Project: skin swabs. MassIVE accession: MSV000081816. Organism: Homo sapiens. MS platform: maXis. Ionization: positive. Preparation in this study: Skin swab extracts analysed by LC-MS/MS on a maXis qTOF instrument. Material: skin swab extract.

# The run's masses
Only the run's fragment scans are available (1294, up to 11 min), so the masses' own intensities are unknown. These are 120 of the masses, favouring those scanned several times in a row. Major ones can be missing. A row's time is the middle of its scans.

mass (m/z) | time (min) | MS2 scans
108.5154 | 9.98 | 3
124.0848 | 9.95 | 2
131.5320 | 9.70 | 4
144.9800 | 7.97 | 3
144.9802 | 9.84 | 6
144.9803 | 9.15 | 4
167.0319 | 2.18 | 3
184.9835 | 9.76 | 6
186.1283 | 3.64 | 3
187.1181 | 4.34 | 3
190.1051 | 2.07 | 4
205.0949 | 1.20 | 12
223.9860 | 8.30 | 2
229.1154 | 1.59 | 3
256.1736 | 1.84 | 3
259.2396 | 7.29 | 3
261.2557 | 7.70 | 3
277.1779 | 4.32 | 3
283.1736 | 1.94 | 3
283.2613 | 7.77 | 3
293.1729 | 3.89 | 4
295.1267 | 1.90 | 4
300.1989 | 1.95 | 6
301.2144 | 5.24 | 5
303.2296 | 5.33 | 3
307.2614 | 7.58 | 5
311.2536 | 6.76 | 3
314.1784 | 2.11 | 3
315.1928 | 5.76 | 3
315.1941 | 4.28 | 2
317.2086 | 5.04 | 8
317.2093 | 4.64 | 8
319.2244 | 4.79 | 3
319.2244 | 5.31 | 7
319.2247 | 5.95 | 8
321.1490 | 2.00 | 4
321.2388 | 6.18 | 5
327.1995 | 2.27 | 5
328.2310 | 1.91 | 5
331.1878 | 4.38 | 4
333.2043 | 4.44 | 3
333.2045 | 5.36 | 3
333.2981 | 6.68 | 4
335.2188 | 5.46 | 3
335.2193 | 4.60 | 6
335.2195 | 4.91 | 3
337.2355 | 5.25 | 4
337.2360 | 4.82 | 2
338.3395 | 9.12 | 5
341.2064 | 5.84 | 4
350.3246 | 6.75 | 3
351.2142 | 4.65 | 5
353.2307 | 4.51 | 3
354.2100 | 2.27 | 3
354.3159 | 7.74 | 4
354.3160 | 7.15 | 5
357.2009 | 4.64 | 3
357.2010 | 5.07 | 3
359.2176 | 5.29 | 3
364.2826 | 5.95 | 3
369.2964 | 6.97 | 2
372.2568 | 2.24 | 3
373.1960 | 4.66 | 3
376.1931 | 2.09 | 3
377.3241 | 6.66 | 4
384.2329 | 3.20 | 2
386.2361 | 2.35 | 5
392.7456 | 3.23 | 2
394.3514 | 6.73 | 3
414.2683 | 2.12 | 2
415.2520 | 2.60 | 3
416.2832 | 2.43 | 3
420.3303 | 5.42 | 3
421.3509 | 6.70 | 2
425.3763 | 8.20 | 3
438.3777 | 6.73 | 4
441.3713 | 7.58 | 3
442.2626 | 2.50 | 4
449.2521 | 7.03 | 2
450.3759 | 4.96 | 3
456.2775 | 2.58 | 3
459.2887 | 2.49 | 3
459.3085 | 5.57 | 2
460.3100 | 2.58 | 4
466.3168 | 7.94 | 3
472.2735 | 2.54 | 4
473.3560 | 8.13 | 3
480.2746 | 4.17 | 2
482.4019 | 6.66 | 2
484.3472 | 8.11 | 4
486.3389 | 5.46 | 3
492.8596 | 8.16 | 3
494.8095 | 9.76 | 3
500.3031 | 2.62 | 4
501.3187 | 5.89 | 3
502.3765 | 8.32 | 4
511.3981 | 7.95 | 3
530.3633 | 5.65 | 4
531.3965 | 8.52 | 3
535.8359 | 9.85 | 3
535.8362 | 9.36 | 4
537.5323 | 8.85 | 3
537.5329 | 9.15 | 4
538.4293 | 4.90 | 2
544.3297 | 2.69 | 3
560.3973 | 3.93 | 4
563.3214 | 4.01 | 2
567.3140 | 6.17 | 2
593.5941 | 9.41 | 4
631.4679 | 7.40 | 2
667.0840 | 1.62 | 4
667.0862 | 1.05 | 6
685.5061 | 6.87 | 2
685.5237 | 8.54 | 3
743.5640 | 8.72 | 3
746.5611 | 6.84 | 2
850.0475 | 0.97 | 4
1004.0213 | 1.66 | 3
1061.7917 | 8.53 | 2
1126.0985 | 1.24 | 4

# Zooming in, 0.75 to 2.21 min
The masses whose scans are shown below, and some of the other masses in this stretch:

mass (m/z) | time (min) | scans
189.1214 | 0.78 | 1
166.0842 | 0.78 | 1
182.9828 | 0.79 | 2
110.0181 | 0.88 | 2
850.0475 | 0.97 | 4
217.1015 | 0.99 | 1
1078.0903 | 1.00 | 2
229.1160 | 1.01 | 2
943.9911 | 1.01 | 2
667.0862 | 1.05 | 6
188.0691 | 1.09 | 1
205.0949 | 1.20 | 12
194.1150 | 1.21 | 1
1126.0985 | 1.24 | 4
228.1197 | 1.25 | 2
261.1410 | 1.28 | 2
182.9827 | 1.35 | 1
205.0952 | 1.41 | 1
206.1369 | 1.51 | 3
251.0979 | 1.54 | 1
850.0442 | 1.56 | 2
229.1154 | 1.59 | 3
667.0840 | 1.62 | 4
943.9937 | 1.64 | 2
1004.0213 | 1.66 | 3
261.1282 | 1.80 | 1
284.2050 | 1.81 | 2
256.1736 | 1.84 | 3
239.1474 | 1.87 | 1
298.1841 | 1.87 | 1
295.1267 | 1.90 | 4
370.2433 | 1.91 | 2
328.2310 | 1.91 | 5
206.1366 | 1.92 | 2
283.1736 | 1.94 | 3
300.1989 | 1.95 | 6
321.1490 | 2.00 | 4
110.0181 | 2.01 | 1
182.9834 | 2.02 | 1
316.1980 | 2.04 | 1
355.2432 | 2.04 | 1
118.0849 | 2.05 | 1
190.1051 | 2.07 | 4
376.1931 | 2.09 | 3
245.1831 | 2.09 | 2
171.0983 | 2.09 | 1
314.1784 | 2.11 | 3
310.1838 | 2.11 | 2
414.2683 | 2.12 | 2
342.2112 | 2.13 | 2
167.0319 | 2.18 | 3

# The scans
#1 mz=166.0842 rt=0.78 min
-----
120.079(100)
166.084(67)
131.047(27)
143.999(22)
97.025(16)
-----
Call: Best ion formula, uncertain: C7H13NNaO2+. Estimated probability 0.62.
Assigned peaks:
- m/z 166.084 C7H13NNaO2+ precursor
- m/z 120.079 C6H11NNa+
- m/z 97.025 C3H6NaO2+

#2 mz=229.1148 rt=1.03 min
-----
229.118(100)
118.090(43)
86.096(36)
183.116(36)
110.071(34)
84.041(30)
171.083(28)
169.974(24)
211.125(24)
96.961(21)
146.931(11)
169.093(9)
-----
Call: Neutral losses: C2H4O2 to 169.093. By mass alone: 86.096 C5H12N+. Commonly read as 86.096 (leucine or isoleucine immonium), though other structures fit. Formula: undetermined. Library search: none.

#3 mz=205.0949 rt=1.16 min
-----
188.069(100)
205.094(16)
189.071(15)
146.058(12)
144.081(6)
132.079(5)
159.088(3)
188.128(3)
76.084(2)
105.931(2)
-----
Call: Likely Tryptophan, NC(Cc1c[nH]c2ccccc12)C(=O)O (C11H12N2O2, [M+H]+). A better scan would help confirm this. Estimated probability 0.83.
Candidates for C11H12N2O2 [M+H]+, with the chance of each:
- Tryptophan, NC(Cc1c[nH]c2ccccc12)C(=O)O: 0.83
- not listed: 0.17
Assigned peaks:
- m/z 205.094 C11H13N2O2+ precursor
- m/z 188.069 C11H10NO2+
- m/z 144.081 C10H10N+
- m/z 132.079 C9H10N+ (piece *Cc1c[nH]c2ccccc12)

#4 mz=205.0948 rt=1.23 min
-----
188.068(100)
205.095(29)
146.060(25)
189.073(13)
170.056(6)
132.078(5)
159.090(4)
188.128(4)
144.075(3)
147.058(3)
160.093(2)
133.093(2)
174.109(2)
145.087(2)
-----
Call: Likely Tryptophan, NC(Cc1c[nH]c2ccccc12)C(=O)O (C11H12N2O2, [M+H]+). A better scan would help confirm this. Estimated probability 0.82.
Candidates for C11H12N2O2 [M+H]+, with the chance of each:
- Tryptophan, NC(Cc1c[nH]c2ccccc12)C(=O)O: 0.82
- not listed: 0.18
Assigned peaks:
- m/z 205.095 C11H13N2O2+ precursor
- m/z 188.068 C11H10NO2+
- m/z 146.060 C9H8NO+

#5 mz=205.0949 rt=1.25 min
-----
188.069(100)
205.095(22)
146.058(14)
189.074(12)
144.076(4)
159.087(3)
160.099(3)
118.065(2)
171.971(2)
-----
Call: Likely Tryptophan, NC(Cc1c[nH]c2ccccc12)C(=O)O (C11H12N2O2, [M+H]+). Estimated probability 0.82. Likely class: Indoles and derivatives.
Candidates for C11H12N2O2 [M+H]+, with the chance of each:
- Tryptophan, NC(Cc1c[nH]c2ccccc12)C(=O)O: 0.82
- not listed: 0.18
Assigned peaks:
- m/z 205.095 C11H13N2O2+ precursor
- m/z 188.069 C11H10NO2+
- m/z 146.058 C9H8NO+

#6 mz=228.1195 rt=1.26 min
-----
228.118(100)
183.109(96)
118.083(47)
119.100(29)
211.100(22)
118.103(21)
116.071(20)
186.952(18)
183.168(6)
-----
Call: The ion is C9H19NNaO4+. Another ion of the same compound would help confirm this.

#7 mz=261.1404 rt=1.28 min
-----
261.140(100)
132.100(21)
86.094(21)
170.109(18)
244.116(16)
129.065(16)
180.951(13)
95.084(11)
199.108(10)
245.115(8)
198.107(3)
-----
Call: Neutral losses: NH3 to 244.116, C5H7NO3 to 132.100. Formula: undetermined. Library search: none.

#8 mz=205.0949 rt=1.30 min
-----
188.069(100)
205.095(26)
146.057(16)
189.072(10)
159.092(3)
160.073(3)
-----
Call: [M+H]+ of C11H12N2O2; best candidate, uncertain: Tryptophan, NC(Cc1c[nH]c2ccccc12)C(=O)O. A better scan would help confirm this. Estimated probability 0.54.
Candidates for C11H12N2O2 [M+H]+, with the chance of each:
- Tryptophan, NC(Cc1c[nH]c2ccccc12)C(=O)O: 0.54
- not listed: 0.46
Assigned peaks:
- m/z 205.095 C11H13N2O2+ precursor
- m/z 188.069 C11H10NO2+

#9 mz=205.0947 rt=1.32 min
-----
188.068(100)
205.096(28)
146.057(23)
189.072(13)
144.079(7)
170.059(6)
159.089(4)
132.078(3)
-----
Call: Likely Tryptophan, NC(Cc1c[nH]c2ccccc12)C(=O)O (C11H12N2O2, [M+H]+). Estimated probability 0.83.
Candidates for C11H12N2O2 [M+H]+, with the chance of each:
- Tryptophan, NC(Cc1c[nH]c2ccccc12)C(=O)O: 0.83
- not listed: 0.17
Assigned peaks:
- m/z 205.096 C11H13N2O2+ precursor
- m/z 188.068 C11H10NO2+
- m/z 170.059 C11H8NO+
- m/z 144.079 C10H10N+

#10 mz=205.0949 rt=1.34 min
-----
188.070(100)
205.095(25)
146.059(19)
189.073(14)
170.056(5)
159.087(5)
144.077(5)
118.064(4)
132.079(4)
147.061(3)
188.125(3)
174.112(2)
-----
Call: [M+H]+ of C11H12N2O2; best candidate, uncertain: Tryptophan, NC(Cc1c[nH]c2ccccc12)C(=O)O. A better scan would help confirm this. Estimated probability 0.54.
Candidates for C11H12N2O2 [M+H]+, with the chance of each:
- Tryptophan, NC(Cc1c[nH]c2ccccc12)C(=O)O: 0.54
- not listed: 0.46
Assigned peaks:
- m/z 205.095 C11H13N2O2+ precursor
- m/z 188.070 C11H10NO2+
- m/z 146.059 C9H8NO+

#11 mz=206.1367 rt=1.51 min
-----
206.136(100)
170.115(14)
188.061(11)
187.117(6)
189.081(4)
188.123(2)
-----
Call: The ion is C9H20NO4+. A better scan would help confirm this.

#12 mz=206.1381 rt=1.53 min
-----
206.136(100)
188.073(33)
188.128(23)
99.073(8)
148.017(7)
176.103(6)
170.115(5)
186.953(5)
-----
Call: Best ion formula, uncertain: C9H20NO4+.

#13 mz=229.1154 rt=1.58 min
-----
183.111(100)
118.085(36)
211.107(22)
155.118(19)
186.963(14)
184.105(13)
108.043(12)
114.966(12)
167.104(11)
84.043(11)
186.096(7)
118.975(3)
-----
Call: Ion C10H17N2O4+, likely [M+H]+ of C10H16N2O4; structure open. Estimated probability 0.81. Likely class: Carboxylic acids and derivatives.
Assigned peaks:
- m/z 211.107 C10H15N2O3+
- m/z 183.111 C9H15N2O2+
- m/z 155.118 C8H15N2O+
- m/z 118.085 C5H12NO2+
- m/z 108.043 C6H6NO+
- m/z 84.043 C4H6NO+

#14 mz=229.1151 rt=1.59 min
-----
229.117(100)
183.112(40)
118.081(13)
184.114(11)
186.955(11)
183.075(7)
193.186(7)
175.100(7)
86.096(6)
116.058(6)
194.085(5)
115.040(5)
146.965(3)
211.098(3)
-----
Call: Ion C10H17N2O4+, likely [M+H]+ of C10H16N2O4; structure open. A better scan would help confirm this. Estimated probability 0.84.
Candidates for C10H16N2O4 [M+H]+, with the chance of each:
- Pyroglutamylvaline, CC(C)C(NC(=O)C1CCC(=O)N1)C(=O)O: 0.11
- not listed: 0.89
Assigned peaks:
- m/z 229.117 C10H17N2O4+ precursor
- m/z 183.112 C9H15N2O2+
- m/z 183.075 C8H11N2O3+
- m/z 115.040 C5H7O3+
- m/z 86.096 C5H12N+

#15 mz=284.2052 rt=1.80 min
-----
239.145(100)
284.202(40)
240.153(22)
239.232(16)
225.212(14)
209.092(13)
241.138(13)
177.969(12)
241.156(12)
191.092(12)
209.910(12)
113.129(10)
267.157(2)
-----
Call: The ion is C12H30NO6+. A better scan would help confirm this. Some main peaks are unassigned, so the spectrum may be mixed.

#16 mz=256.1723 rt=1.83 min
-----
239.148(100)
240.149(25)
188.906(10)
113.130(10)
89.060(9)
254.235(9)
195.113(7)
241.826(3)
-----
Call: Likely pentaethylene glycol, OCCOCCOCCOCCOCCO (C10H22O6, [M+NH4]+). A better scan would help confirm this. Estimated probability 0.75.
Candidates for C10H22O6 [M+NH4]+, with the chance of each:
- pentaethylene glycol, OCCOCCOCCOCCOCCO: 0.75
- not listed: 0.25
Assigned peaks:
- m/z 239.148 C10H23O6+
- m/z 89.060 C4H9O2+ (piece *CCOCCO)

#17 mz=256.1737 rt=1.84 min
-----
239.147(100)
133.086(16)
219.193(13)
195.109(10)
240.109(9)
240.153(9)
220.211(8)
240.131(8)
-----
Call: Likely pentaethylene glycol, OCCOCCOCCOCCOCCO (C10H22O6, [M+NH4]+). A better scan would help confirm this. Estimated probability 0.81.
Candidates for C10H22O6 [M+NH4]+, with the chance of each:
- pentaethylene glycol, OCCOCCOCCOCCOCCO: 0.81
- not listed: 0.19
Assigned peaks:
- m/z 239.147 C10H23O6+
- m/z 133.086 C6H13O3+ (piece *CCOCCOCCO)

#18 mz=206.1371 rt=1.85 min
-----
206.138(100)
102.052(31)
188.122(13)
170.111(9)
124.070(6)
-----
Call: The ion is C9H20NO4+.

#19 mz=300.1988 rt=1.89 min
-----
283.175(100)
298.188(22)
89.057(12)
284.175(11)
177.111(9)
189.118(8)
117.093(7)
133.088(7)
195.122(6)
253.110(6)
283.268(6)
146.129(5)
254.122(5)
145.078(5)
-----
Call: Best ion formula, uncertain: C12H30NO7+. Another ion of the same compound would help confirm this. Estimated probability 0.67.
Assigned peaks:
- m/z 283.175 C12H27O7+
- m/z 195.122 C8H19O5+
- m/z 117.093 C6H13O2+

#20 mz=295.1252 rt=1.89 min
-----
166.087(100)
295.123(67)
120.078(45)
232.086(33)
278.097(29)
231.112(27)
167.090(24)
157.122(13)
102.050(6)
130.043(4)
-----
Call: Neutral losses: NH3 to 278.097. Formula candidates: C14H19N2O5+, score 0.38. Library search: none.

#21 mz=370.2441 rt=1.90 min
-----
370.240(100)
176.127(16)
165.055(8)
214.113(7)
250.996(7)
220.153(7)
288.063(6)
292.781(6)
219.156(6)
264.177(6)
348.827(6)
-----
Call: Best ion formula, uncertain: C16H36NO8+. A better scan would help confirm this.

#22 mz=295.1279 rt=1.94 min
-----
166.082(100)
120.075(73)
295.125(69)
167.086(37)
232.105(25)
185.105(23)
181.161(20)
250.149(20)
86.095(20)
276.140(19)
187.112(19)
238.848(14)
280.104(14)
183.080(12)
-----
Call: Likely Glutamylphenylalanine, NC(CCC(=O)NC(Cc1ccccc1)C(=O)O)C(=O)O or a close isomer (C14H18N2O5, [M+H]+). Estimated probability 0.86. Likely class: Carboxylic acids and derivatives. A better scan would help confirm this.
Candidates for C14H18N2O5 [M+H]+, with the chance of each:
- Glutamylphenylalanine, NC(CCC(=O)NC(Cc1ccccc1)C(=O)O)C(=O)O: 0.39
- 4-amino-4-[(1-carboxy-2-phenylethyl)carbamoyl]butanoic acid, NC(CCC(=O)O)C(=O)NC(Cc1ccccc1)C(=O)O: 0.05
- not listed: 0.56
Assigned peaks:
- m/z 187.112 C13H15O+
- m/z 185.105 C12H13N2+
- m/z 183.080 C13H11O+
- m/z 86.095 C5H12N+

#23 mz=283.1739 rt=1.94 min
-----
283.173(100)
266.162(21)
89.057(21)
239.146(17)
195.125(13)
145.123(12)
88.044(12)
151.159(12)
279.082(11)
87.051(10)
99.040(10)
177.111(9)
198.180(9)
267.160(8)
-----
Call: The ion is C12H27O7+. A better scan would help confirm this.

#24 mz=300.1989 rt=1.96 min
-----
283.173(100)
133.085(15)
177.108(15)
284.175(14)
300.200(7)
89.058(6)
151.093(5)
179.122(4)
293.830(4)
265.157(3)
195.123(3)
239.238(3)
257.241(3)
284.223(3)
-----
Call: Best ion formula, uncertain: C12H30NO7+. Another ion of the same compound would help confirm this. Estimated probability 0.56.
Assigned peaks:
- m/z 283.173 C12H27O7+
- m/z 133.085 C6H13O3+
- m/z 89.058 C4H9O2+

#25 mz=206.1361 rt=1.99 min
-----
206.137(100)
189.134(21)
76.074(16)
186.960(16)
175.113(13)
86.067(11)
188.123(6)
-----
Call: The ion is C9H20NO4+. A better scan would help confirm this.

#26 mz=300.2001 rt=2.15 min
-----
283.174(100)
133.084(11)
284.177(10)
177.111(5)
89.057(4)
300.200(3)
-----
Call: Likely Hexaethylene glycol, OCCOCCOCCOCCOCCOCCO (C12H26O7, [M+NH4]+). Estimated probability 0.85.
Candidates for C12H26O7 [M+NH4]+, with the chance of each:
- Hexaethylene glycol, OCCOCCOCCOCCOCCOCCO: 0.85
- not listed: 0.15
Assigned peaks:
- m/z 300.200 C12H30NO7+ precursor
- m/z 283.174 C12H27O7+
- m/z 133.084 C6H13O3+ (piece *CCOCCOCCO)

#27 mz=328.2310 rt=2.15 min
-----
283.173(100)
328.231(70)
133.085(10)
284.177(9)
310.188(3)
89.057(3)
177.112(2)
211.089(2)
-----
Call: Neutral losses: C2H7N to 283.173. Formula candidates: C18H34NO2S+, score 0.11. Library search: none.

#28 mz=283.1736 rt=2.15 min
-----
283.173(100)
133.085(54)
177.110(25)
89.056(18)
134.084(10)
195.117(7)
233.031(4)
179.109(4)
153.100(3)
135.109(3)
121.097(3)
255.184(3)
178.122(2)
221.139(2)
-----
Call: Appears at about the same time as scan 26, and the two masses fit one molecule, C12H26O7, as [M+NH4]+ there and [M+H]+ here. Tentatively Hexaethylene glycol, OCCOCCOCCOCCOCCOCCO or a related isomer (C12H26O7, [M+H]+). Estimated probability 0.56. Likely class: Organooxygen compounds. A better scan would help confirm this.
Candidates for C12H26O7 [M+H]+, with the chance of each:
- Hexaethylene glycol, OCCOCCOCCOCCOCCOCCO: 0.31
- not listed: 0.69
Assigned peaks:
- m/z 283.173 C12H27O7+ precursor
- m/z 221.139 C10H21O5+
- m/z 177.110 C8H17O4+
- m/z 133.085 C6H13O3+

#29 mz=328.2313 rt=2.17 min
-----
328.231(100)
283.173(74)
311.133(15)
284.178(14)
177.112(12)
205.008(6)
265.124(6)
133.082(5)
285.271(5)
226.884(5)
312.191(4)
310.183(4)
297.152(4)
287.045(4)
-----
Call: [M+NH4]+ of C14H30O7; best candidate, uncertain: CCOCCOCCOCCOCCOCCOCCO. A better scan would help confirm this. Estimated probability 0.56.
Candidates for C14H30O7 [M+NH4]+, with the chance of each:
- CCOCCOCCOCCOCCOCCOCCO: 0.56
- not listed: 0.44
Assigned peaks:
- m/z 328.231 C14H34NO7+ precursor
- m/z 283.173 C12H27O7+
- m/z 177.112 C8H17O4+

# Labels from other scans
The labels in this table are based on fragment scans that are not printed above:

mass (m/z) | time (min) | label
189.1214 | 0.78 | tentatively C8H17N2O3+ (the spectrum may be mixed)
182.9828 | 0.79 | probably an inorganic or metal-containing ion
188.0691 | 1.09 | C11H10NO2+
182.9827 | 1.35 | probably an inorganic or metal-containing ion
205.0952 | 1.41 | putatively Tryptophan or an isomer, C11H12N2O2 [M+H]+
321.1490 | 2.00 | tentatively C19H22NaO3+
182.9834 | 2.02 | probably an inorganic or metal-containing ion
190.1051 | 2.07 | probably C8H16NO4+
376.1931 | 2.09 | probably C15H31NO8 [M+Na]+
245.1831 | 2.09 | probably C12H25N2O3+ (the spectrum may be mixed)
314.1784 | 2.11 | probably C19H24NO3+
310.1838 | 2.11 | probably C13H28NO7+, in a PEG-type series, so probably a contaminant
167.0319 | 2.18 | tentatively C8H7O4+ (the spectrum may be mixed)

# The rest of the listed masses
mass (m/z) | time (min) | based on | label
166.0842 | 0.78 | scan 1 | tentatively C7H13NNaO2+
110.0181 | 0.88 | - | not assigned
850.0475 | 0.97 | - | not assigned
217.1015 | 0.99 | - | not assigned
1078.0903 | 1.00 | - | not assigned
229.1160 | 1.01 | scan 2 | not assigned
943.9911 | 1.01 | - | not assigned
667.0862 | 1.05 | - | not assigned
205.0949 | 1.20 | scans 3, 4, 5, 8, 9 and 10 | likely Tryptophan, C11H12N2O2 [M+H]+
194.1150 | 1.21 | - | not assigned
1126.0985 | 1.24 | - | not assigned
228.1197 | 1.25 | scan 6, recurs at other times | probably C9H19NNaO4+ (perhaps background, or a peak's tail)
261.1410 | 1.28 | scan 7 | not assigned
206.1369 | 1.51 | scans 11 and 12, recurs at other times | probably C9H20NO4+ (perhaps background, or a peak's tail)
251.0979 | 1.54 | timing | probably [M+Na]+ of the molecule that gives 229.1154 (C10H16N2O4)
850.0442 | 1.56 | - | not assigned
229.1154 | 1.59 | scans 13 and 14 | probably C10H16N2O4 [M+H]+
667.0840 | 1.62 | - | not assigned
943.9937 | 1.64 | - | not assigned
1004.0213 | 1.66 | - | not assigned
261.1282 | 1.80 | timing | probably [M+Na]+ of the molecule that gives 256.1736 (likely pentaethylene glycol), usually a lab contaminant
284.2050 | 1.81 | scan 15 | probably C12H30NO6+ (the spectrum may be mixed), in a PEG-type series, so probably a contaminant
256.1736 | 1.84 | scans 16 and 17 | likely pentaethylene glycol, C10H22O6 [M+NH4]+, usually a lab contaminant
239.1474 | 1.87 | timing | probably [M+H]+ of the molecule that gives 256.1736 (likely pentaethylene glycol), usually a lab contaminant
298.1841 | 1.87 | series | likely a PEG-type polymer or detergent, one of a series with steps of C2H4O
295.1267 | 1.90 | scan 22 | likely Glutamylphenylalanine or an isomer, C14H18N2O5 [M+H]+
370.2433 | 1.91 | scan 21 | tentatively C16H36NO8+
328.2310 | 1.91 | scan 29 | tentatively CCOCCOCCOCCOCCOCCOCCO, C14H30O7 [M+NH4]+, usually a lab contaminant
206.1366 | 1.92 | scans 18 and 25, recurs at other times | probably C9H20NO4+ (perhaps background, or a peak's tail)
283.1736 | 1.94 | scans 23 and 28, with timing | probably [M+H]+ of the molecule that gives 300.1989 (likely Hexaethylene glycol), usually a lab contaminant
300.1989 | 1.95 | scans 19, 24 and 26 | likely Hexaethylene glycol, C12H26O7 [M+NH4]+, usually a lab contaminant
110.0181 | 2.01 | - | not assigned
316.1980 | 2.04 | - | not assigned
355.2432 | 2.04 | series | likely a PEG-type polymer or detergent, one of a series with steps of C2H4O
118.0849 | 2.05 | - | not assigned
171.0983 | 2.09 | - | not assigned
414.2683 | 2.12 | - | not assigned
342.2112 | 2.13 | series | likely a PEG-type polymer or detergent, one of a series with steps of C2H4O

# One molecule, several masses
- At 1.59 min, 2 masses probably come from one molecule, C10H16N2O4: 229.1154 [M+H]+ and 251.0979 [M+Na]+.
- At 1.84 min, 3 masses probably come from one molecule, likely pentaethylene glycol (C10H22O6), usually a lab contaminant: 256.1736 [M+NH4]+, 239.1474 [M+H]+ and 261.1282 [M+Na]+.
- At 1.95 min, 2 masses probably come from one molecule, likely Hexaethylene glycol (C12H26O7), usually a lab contaminant: 300.1989 [M+NH4]+ and 283.1736 [M+H]+.